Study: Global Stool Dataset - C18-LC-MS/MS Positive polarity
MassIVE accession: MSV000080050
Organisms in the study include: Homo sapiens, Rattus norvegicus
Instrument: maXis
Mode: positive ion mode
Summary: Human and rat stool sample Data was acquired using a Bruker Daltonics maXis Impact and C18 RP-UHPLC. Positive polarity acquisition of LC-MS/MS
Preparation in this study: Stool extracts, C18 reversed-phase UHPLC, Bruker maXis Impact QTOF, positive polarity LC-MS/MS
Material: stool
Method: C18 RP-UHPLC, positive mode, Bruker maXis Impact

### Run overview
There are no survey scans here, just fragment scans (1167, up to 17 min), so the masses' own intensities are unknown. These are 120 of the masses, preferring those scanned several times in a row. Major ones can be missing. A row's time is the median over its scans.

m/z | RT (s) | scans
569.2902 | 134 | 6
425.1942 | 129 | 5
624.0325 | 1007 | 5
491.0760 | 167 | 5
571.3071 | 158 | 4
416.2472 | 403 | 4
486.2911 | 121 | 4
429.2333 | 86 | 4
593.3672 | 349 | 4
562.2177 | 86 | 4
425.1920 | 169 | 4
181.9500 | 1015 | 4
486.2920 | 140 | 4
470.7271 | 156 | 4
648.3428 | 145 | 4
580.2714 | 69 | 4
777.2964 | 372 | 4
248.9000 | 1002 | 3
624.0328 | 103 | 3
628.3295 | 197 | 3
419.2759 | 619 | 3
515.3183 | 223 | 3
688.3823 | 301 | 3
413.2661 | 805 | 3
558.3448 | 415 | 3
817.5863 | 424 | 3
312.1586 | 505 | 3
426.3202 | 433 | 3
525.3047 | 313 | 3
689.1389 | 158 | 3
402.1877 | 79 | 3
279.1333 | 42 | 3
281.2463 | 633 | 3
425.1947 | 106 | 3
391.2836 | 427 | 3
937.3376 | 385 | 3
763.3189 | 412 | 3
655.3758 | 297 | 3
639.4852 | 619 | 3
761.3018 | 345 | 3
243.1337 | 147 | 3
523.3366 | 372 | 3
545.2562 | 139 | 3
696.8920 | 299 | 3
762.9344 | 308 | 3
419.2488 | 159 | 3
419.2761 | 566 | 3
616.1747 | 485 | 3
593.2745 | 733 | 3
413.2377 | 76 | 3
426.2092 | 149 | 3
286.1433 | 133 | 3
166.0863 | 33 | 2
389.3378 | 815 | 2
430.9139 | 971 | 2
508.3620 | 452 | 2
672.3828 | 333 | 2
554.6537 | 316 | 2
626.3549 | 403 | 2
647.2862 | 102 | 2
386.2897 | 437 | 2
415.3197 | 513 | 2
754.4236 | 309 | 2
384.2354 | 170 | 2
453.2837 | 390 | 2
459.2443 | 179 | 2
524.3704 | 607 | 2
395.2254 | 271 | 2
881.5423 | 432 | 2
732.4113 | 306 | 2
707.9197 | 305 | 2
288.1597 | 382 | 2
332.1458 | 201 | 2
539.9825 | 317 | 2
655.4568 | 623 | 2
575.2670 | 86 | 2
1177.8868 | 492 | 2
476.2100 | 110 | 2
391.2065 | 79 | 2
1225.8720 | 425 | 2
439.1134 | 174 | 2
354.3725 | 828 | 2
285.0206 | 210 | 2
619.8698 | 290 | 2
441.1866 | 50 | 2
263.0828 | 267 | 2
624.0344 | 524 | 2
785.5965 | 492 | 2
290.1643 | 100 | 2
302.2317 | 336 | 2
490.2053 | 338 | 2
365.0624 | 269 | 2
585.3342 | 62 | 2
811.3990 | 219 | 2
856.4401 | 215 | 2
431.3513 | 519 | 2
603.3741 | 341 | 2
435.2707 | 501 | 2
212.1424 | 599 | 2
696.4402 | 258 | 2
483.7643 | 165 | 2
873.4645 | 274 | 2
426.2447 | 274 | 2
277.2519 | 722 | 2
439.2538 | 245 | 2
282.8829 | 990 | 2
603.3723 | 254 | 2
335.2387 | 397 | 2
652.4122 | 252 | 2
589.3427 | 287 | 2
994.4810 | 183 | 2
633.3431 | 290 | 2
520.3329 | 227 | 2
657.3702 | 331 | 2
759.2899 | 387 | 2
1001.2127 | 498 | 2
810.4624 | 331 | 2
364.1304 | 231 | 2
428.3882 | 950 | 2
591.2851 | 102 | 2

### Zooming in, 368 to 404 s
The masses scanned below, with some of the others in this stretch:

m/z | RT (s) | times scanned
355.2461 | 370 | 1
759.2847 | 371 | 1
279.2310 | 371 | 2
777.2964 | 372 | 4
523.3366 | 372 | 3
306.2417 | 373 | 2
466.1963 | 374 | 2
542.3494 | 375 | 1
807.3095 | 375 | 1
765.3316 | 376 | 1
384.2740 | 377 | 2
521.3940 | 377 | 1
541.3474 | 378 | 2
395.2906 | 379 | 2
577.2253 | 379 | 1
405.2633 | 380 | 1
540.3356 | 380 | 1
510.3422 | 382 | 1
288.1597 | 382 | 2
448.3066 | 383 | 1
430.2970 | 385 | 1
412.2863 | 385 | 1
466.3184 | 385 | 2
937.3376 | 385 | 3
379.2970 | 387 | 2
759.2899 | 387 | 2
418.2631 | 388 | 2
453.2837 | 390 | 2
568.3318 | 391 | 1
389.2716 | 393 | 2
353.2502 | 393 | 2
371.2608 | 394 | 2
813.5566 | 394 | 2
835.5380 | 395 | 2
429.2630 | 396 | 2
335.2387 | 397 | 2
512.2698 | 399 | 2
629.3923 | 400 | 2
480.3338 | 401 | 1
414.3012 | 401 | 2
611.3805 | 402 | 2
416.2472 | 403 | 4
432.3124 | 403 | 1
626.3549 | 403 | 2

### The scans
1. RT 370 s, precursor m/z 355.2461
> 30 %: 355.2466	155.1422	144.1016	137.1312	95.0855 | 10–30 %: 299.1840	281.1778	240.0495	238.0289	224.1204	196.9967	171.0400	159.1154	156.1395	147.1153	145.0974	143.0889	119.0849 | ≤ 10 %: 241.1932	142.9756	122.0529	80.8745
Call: Precursor loses C4H8 to 299.1840. Small ions: 119.0849 C9H11+, 95.0855 C7H11+.

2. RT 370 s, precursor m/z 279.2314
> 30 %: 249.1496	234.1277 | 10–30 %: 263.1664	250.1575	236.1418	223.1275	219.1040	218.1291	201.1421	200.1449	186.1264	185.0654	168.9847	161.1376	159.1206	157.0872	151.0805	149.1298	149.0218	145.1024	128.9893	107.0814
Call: Unassigned.

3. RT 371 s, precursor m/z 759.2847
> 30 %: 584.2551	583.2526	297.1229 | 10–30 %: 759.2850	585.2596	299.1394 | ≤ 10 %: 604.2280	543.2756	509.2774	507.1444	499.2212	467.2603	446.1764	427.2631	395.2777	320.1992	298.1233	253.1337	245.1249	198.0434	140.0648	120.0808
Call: Ion C39H43N4O12+, likely [M+H]+ of C39H42N4O12; structure open. A better scan would help confirm this. (p = 0.89).
Peak assignments: 759.2850 precursor | 604.2280 C32H34N3O9+ | 584.2551 C37H34N3O4+ | 507.1444 C31H23O7+ | 320.1992 C22H26NO+ | 299.1394 C17H19N2O3+ | 297.1229 C17H17N2O3+ | 253.1337 C16H17N2O+ | 120.0808 C8H10N+

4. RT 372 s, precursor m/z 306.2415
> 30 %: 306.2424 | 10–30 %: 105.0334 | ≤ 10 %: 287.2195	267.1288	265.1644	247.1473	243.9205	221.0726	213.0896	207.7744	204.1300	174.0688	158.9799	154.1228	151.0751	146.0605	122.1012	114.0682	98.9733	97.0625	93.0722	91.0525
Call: Best ion formula, uncertain: C19H32NO2+.

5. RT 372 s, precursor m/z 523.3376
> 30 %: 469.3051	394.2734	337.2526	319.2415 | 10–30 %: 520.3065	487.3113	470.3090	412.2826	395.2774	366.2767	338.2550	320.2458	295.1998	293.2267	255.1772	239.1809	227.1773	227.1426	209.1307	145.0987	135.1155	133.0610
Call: Ion formula C28H47N2O7+; adduct and structure open.

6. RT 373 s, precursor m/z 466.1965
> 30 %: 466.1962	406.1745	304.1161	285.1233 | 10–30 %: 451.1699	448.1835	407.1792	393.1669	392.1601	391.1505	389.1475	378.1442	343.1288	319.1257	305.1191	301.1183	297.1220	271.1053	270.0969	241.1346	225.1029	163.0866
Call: Best ion formula, uncertain: C25H28N3O6+. (p = 0.81).
Peak assignments: 466.1962 precursor | 448.1835 C25H26N3O5+ | 406.1745 C23H24N3O4+ | 392.1601 C22H22N3O4+ | 391.1505 C22H21N3O4+• | 389.1475 C23H21N2O4+ | 378.1442 C21H20N3O4+ | 343.1288 C18H19N2O5+ | 304.1161 C16H18NO5+ | 301.1183 C16H17N2O4+ | 297.1220 C17H17N2O3+ | 285.1233 C16H17N2O3+ | 271.1053 C12H17NO6+• | 270.0969 C12H16NO6+ | 225.1029 C14H13N2O+ | 163.0866 C9H11N2O+
Candidates for C25H27N3O6 [M+H]+, with the chance of each: Uroerythrin, C=CC1=C(C)C(=O)N=C1C=c1[nH]c(=Cc2[nH]c(O)c(C)c2CCC(=O)O)c(CCC(=O)O)c1C (22%) | C=CC1=C(C)C(=O)NC1=Cc1[nH]c(C=C2NC(=O)C(C)=C2CCC(=O)O)c(CCC(=O)O)c1C (11%) | C=CC1=C(C)C(C=c2[nH]c(=Cc3[nH]c(O)c(C)c3CCC(=O)O)c(CCC(=O)O)c2C)=NC1=O (7%) | C=CC1=C(C)C(=Cc2[nH]c(C=C3NC(=O)C(C)=C3CCC(=O)O)c(CCC(=O)O)c2C)NC1=O (6%) | C=Cc1c(C=c2[nH]c(=CC3=NC(=O)C(C)=C3CCC(=O)O)c(CCC(=O)O)c2C)[nH]c(O)c1C (3%) | other (51%)

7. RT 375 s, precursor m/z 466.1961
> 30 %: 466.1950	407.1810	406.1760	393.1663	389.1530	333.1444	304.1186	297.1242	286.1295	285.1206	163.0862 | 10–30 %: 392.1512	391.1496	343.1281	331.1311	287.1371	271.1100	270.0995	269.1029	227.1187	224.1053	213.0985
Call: Best ion formula, uncertain: C25H28N3O6+. (p = 0.61).
Peak assignments: 466.1950 precursor | 407.1810 C23H25N3O4+• | 406.1760 C23H24N3O4+ | 393.1663 C22H23N3O4+• | 391.1496 C22H21N3O4+• | 343.1281 C18H19N2O5+ | 333.1444 C17H21N2O5+ | 331.1311 C22H19O3+ | 304.1186 C16H18NO5+ | 297.1242 C17H17N2O3+ | 287.1371 C16H19N2O3+ | 286.1295 C13H20NO6+ | 285.1206 C13H19NO6+• | 270.0995 C15H14N2O3+• | 269.1029 C13H17O6+ | 227.1187 C14H15N2O+ | 224.1053 C15H14NO+ | 213.0985 C10H15NO4+• | 163.0862 C9H11N2O+
Candidates for C25H27N3O6 [M+H]+, with the chance of each: Uroerythrin, C=CC1=C(C)C(=O)N=C1C=c1[nH]c(=Cc2[nH]c(O)c(C)c2CCC(=O)O)c(CCC(=O)O)c1C (22%) | C=CC1=C(C)C(=O)NC1=Cc1[nH]c(C=C2NC(=O)C(C)=C2CCC(=O)O)c(CCC(=O)O)c1C (5%) | C=CC1=C(C)C(C=c2[nH]c(=Cc3[nH]c(O)c(C)c3CCC(=O)O)c(CCC(=O)O)c2C)=NC1=O (5%) | other (68%)

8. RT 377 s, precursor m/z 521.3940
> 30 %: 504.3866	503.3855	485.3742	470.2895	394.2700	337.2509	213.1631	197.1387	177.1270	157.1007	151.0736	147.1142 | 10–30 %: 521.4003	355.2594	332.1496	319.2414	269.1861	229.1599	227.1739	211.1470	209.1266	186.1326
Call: Best ion formula, uncertain: C30H53N2O5+.

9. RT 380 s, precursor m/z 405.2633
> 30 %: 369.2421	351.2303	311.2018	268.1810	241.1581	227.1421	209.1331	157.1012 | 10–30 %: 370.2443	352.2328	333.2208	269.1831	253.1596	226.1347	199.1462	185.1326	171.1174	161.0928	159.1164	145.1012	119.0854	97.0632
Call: Ion C24H37O5+, likely [M+H]+ of C24H36O5; structure open. (p = 0.88).
Peak assignments: 369.2421 C24H33O3+ | 351.2303 C24H31O2+ | 333.2208 C24H29O+ | 268.1810 C19H24O+• | 241.1581 C17H21O+ | 227.1421 C16H19O+ | 226.1347 C16H18O+• | 209.1331 C16H17+ | 185.1326 C14H17+ | 171.1174 C13H15+ | 159.1164 C12H15+ | 157.1012 C12H13+ | 145.1012 C11H13+ | 119.0854 C9H11+
Candidates for C24H36O5 [M+H]+, with the chance of each: 7alpha,12alpha-dihydroxy-3-oxochol-4-en-24-oate, CC(CCC(=O)O)C1CCC2C3C(O)CC4=CC(=O)CCC4(C)C3CC(O)C12C (44%) | 3alpha,12alpha-Dihydroxy-6-oxo-5beta-chol-7-en-24-oic Acid, CC(CCC(=O)O)C1CCC2C3=CC(=O)C4CC(O)CCC4(C)C3CC(O)C21C (16%) | other (40%)

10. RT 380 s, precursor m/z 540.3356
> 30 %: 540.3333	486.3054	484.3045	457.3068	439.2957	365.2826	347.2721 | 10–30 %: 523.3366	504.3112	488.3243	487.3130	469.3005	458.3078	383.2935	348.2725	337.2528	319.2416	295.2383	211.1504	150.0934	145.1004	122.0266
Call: Ion formula C29H50NO6S+; adduct and structure open. (p = 0.93). Class: Steroids and steroid derivatives. A better scan would help confirm this.
Peak assignments: 540.3333 precursor | 504.3112 C29H46NO4S+ | 487.3130 C29H45NO3S+• | 469.3005 C29H43NO2S+• | 458.3078 C28H44NO2S+ | 383.2935 C26H39O2+ | 365.2826 C26H37O+ | 347.2721 C26H35+ | 211.1504 C13H23S+ | 150.0934 C6H16NOS+ | 145.1004 C11H13+ | 122.0266 C3H8NO2S+

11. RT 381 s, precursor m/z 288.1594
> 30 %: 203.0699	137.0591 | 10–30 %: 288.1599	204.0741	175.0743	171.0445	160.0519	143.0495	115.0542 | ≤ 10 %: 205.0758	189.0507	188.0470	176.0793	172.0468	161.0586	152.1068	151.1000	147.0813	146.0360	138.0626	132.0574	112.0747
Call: Ion formula C17H22NO3+; adduct and structure open. (p = 1.00).
Peak assignments: 288.1599 precursor | 203.0699 C12H11O3+ | 175.0743 C11H11O2+ | 171.0445 C11H7O2+ | 161.0586 C10H9O2+ | 160.0519 C10H8O2+• | 152.1068 C9H14NO+ | 143.0495 C10H7O+ | 137.0591 C8H9O2+ | 115.0542 C9H7+

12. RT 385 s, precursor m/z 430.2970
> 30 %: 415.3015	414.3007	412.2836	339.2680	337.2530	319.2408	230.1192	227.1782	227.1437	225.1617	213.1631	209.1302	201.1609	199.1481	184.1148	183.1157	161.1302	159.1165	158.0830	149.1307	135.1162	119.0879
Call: Ion formula C26H40NO4+; adduct and structure open. A better scan would help confirm this.

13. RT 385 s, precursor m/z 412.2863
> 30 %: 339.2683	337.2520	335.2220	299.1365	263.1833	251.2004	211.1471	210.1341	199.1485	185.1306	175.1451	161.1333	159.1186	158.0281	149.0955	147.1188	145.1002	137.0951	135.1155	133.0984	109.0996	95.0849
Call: Best ion formula, uncertain: C26H38NO3+. A better scan would help confirm this.

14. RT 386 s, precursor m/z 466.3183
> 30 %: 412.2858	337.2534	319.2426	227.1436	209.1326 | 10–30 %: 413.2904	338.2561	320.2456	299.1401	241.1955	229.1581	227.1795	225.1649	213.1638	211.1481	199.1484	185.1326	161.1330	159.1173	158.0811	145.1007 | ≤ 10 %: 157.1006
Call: [M+H]+ of glycocholic acid (C26H43NO6); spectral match. CC(CCC(O)=NCC(=O)O)C1CCC2C3C(O)CC4CC(O)CCC4(C)C3CC(O)C12C.
Peak assignments: 412.2858 C26H38NO3+ | 337.2534 C24H33O+ | 319.2426 C24H31+ | 241.1955 C18H25+ | 229.1581 C16H21O+ | 227.1795 C17H23+ | 227.1436 C16H19O+ | 213.1638 C16H21+ | 211.1481 C16H19+ | 209.1326 C16H17+ | 199.1484 C15H19+ | 185.1326 C14H17+ | 161.1330 C12H17+ | 159.1173 C12H15+ | 158.0811 C7H12NO3+ from *C(C)CCC(O)=NCC(=O)O | 157.1006 C12H13+ | 145.1007 C11H13+

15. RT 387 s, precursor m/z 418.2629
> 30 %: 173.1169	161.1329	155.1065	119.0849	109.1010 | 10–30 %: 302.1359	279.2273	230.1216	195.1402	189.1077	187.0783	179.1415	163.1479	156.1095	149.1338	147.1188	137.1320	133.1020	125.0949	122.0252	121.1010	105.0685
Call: Ion C21H40NO5S+, likely [M+H]+ of C21H39NO5S; structure open. (p = 0.74).
Peak assignments: 230.1216 C11H20NO2S+ | 187.0783 C9H15O2S+ | 173.1169 C9H17O3+ | 163.1479 C12H19+ | 161.1329 C12H17+ | 155.1065 C9H15O2+ | 137.1320 C10H17+ | 125.0949 C8H13O+ | 121.1010 C9H13+ | 119.0849 C9H11+ | 109.1010 C8H13+

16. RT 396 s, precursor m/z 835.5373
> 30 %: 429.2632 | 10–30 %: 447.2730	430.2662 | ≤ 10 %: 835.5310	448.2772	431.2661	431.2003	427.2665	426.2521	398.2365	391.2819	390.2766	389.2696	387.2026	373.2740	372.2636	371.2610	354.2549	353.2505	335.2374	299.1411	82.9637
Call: Ion formula C48H76NaO10+; adduct and structure open. (p = 0.97).
Peak assignments: 835.5310 precursor | 429.2632 C26H37O5+

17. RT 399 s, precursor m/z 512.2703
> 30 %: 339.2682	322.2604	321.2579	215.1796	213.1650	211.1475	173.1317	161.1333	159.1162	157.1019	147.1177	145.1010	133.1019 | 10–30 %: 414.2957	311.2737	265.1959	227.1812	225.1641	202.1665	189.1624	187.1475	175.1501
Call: Best ion formula, uncertain: C26H42NO7S+. (p = 0.67). Class: Steroids and steroid derivatives.
Peak assignments: 339.2682 C24H35O+ | 321.2579 C24H33+ | 311.2737 C23H35+ | 265.1959 C20H25+ | 227.1812 C14H27S+ | 225.1641 C17H21+ | 215.1796 C16H23+ | 211.1475 C16H19+ | 189.1624 C14H21+ | 187.1475 C14H19+ | 175.1501 C10H23S+ | 173.1317 C13H17+ | 159.1162 C12H15+ | 145.1010 C11H13+ | 133.1019 C10H13+

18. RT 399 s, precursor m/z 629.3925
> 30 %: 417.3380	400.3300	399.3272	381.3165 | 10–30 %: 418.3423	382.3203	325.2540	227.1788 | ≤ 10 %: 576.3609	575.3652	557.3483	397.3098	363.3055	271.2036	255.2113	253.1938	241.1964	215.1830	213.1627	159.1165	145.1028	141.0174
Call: Best ion formula, uncertain: C33H57O11+. This ion alone may not settle the call.

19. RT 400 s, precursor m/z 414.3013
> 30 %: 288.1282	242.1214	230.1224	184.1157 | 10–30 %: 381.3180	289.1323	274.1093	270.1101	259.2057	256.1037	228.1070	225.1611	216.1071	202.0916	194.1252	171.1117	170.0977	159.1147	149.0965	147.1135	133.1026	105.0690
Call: Best ion formula, uncertain: C26H40NO3+. A better scan would help confirm this. Much of the strong signal is not assigned to this ion.

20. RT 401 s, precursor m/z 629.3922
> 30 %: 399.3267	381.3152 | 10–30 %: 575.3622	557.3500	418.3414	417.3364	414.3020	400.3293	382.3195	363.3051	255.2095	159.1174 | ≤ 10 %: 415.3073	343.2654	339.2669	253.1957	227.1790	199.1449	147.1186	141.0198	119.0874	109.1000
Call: Best ion formula, uncertain: C33H57O11+. This ion alone may not settle the call.

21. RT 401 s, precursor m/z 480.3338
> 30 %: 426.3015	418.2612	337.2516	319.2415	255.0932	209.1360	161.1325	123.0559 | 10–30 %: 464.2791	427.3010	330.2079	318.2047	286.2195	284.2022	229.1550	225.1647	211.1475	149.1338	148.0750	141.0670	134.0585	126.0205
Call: [M+H]+ of C27H45NO6; a weak lead is Ala-CA, CC(NC(=O)CCC(C)C1CCC2C3C(O)CC4CC(O)CCC4(C)C3CC(O)C12C)C(=O)O or something close to it.

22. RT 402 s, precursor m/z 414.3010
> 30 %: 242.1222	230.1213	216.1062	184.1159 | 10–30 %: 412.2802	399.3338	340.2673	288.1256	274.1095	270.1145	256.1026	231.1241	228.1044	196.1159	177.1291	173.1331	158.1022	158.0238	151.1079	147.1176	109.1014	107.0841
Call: Best ion formula, uncertain: C26H40NO3+. A better scan would help confirm this. Much of the strong signal is not assigned to this ion.

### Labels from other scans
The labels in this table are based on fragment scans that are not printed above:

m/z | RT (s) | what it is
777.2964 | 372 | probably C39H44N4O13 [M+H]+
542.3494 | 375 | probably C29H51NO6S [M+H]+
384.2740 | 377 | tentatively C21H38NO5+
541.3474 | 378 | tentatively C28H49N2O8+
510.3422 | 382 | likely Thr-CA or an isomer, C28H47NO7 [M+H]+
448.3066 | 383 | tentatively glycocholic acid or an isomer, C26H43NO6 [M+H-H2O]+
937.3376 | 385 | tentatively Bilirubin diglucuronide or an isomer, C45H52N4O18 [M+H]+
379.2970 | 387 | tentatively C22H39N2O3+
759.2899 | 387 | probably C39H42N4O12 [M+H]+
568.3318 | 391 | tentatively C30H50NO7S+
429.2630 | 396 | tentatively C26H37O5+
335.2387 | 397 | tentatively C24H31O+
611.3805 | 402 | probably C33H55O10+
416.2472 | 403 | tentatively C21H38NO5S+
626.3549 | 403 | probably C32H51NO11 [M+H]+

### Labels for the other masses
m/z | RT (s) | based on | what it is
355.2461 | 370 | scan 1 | unknown
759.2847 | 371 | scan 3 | probably C39H42N4O12 [M+H]+
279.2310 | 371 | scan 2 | unknown
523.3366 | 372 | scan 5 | probably C28H47N2O7+
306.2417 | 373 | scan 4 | tentatively C19H32NO2+
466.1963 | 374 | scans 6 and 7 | tentatively C25H28N3O6+
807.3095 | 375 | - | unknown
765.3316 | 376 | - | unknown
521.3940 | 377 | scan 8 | tentatively C30H53N2O5+
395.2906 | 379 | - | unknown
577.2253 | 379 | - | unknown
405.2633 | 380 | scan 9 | probably C24H36O5 [M+H]+
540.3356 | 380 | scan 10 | probably C29H50NO6S+
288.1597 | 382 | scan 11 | C17H22NO3+
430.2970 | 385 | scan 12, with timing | probably [M+H-2H2O]+ of the molecule that gives 466.3184 (putatively glycocholic acid)
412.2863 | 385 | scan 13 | tentatively C26H38NO3+
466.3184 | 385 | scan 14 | putatively glycocholic acid, C26H43NO6 [M+H]+
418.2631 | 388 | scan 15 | probably C21H39NO5S [M+H]+
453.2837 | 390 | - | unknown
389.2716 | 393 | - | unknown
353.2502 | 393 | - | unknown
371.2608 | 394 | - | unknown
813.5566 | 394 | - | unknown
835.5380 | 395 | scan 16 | C48H76NaO10+
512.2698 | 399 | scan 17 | tentatively C26H42NO7S+
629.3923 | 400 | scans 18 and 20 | tentatively C33H57O11+
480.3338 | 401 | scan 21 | tentatively Ala-CA or an isomer, C27H45NO6 [M+H]+
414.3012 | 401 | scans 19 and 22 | tentatively C26H40NO3+ (the spectrum may be mixed)
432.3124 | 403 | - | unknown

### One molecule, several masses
- At 385 s, 2 masses probably come from one molecule, putatively glycocholic acid (C26H43NO6): 466.3184 [M+H]+ and 430.2970 [M+H-2H2O]+.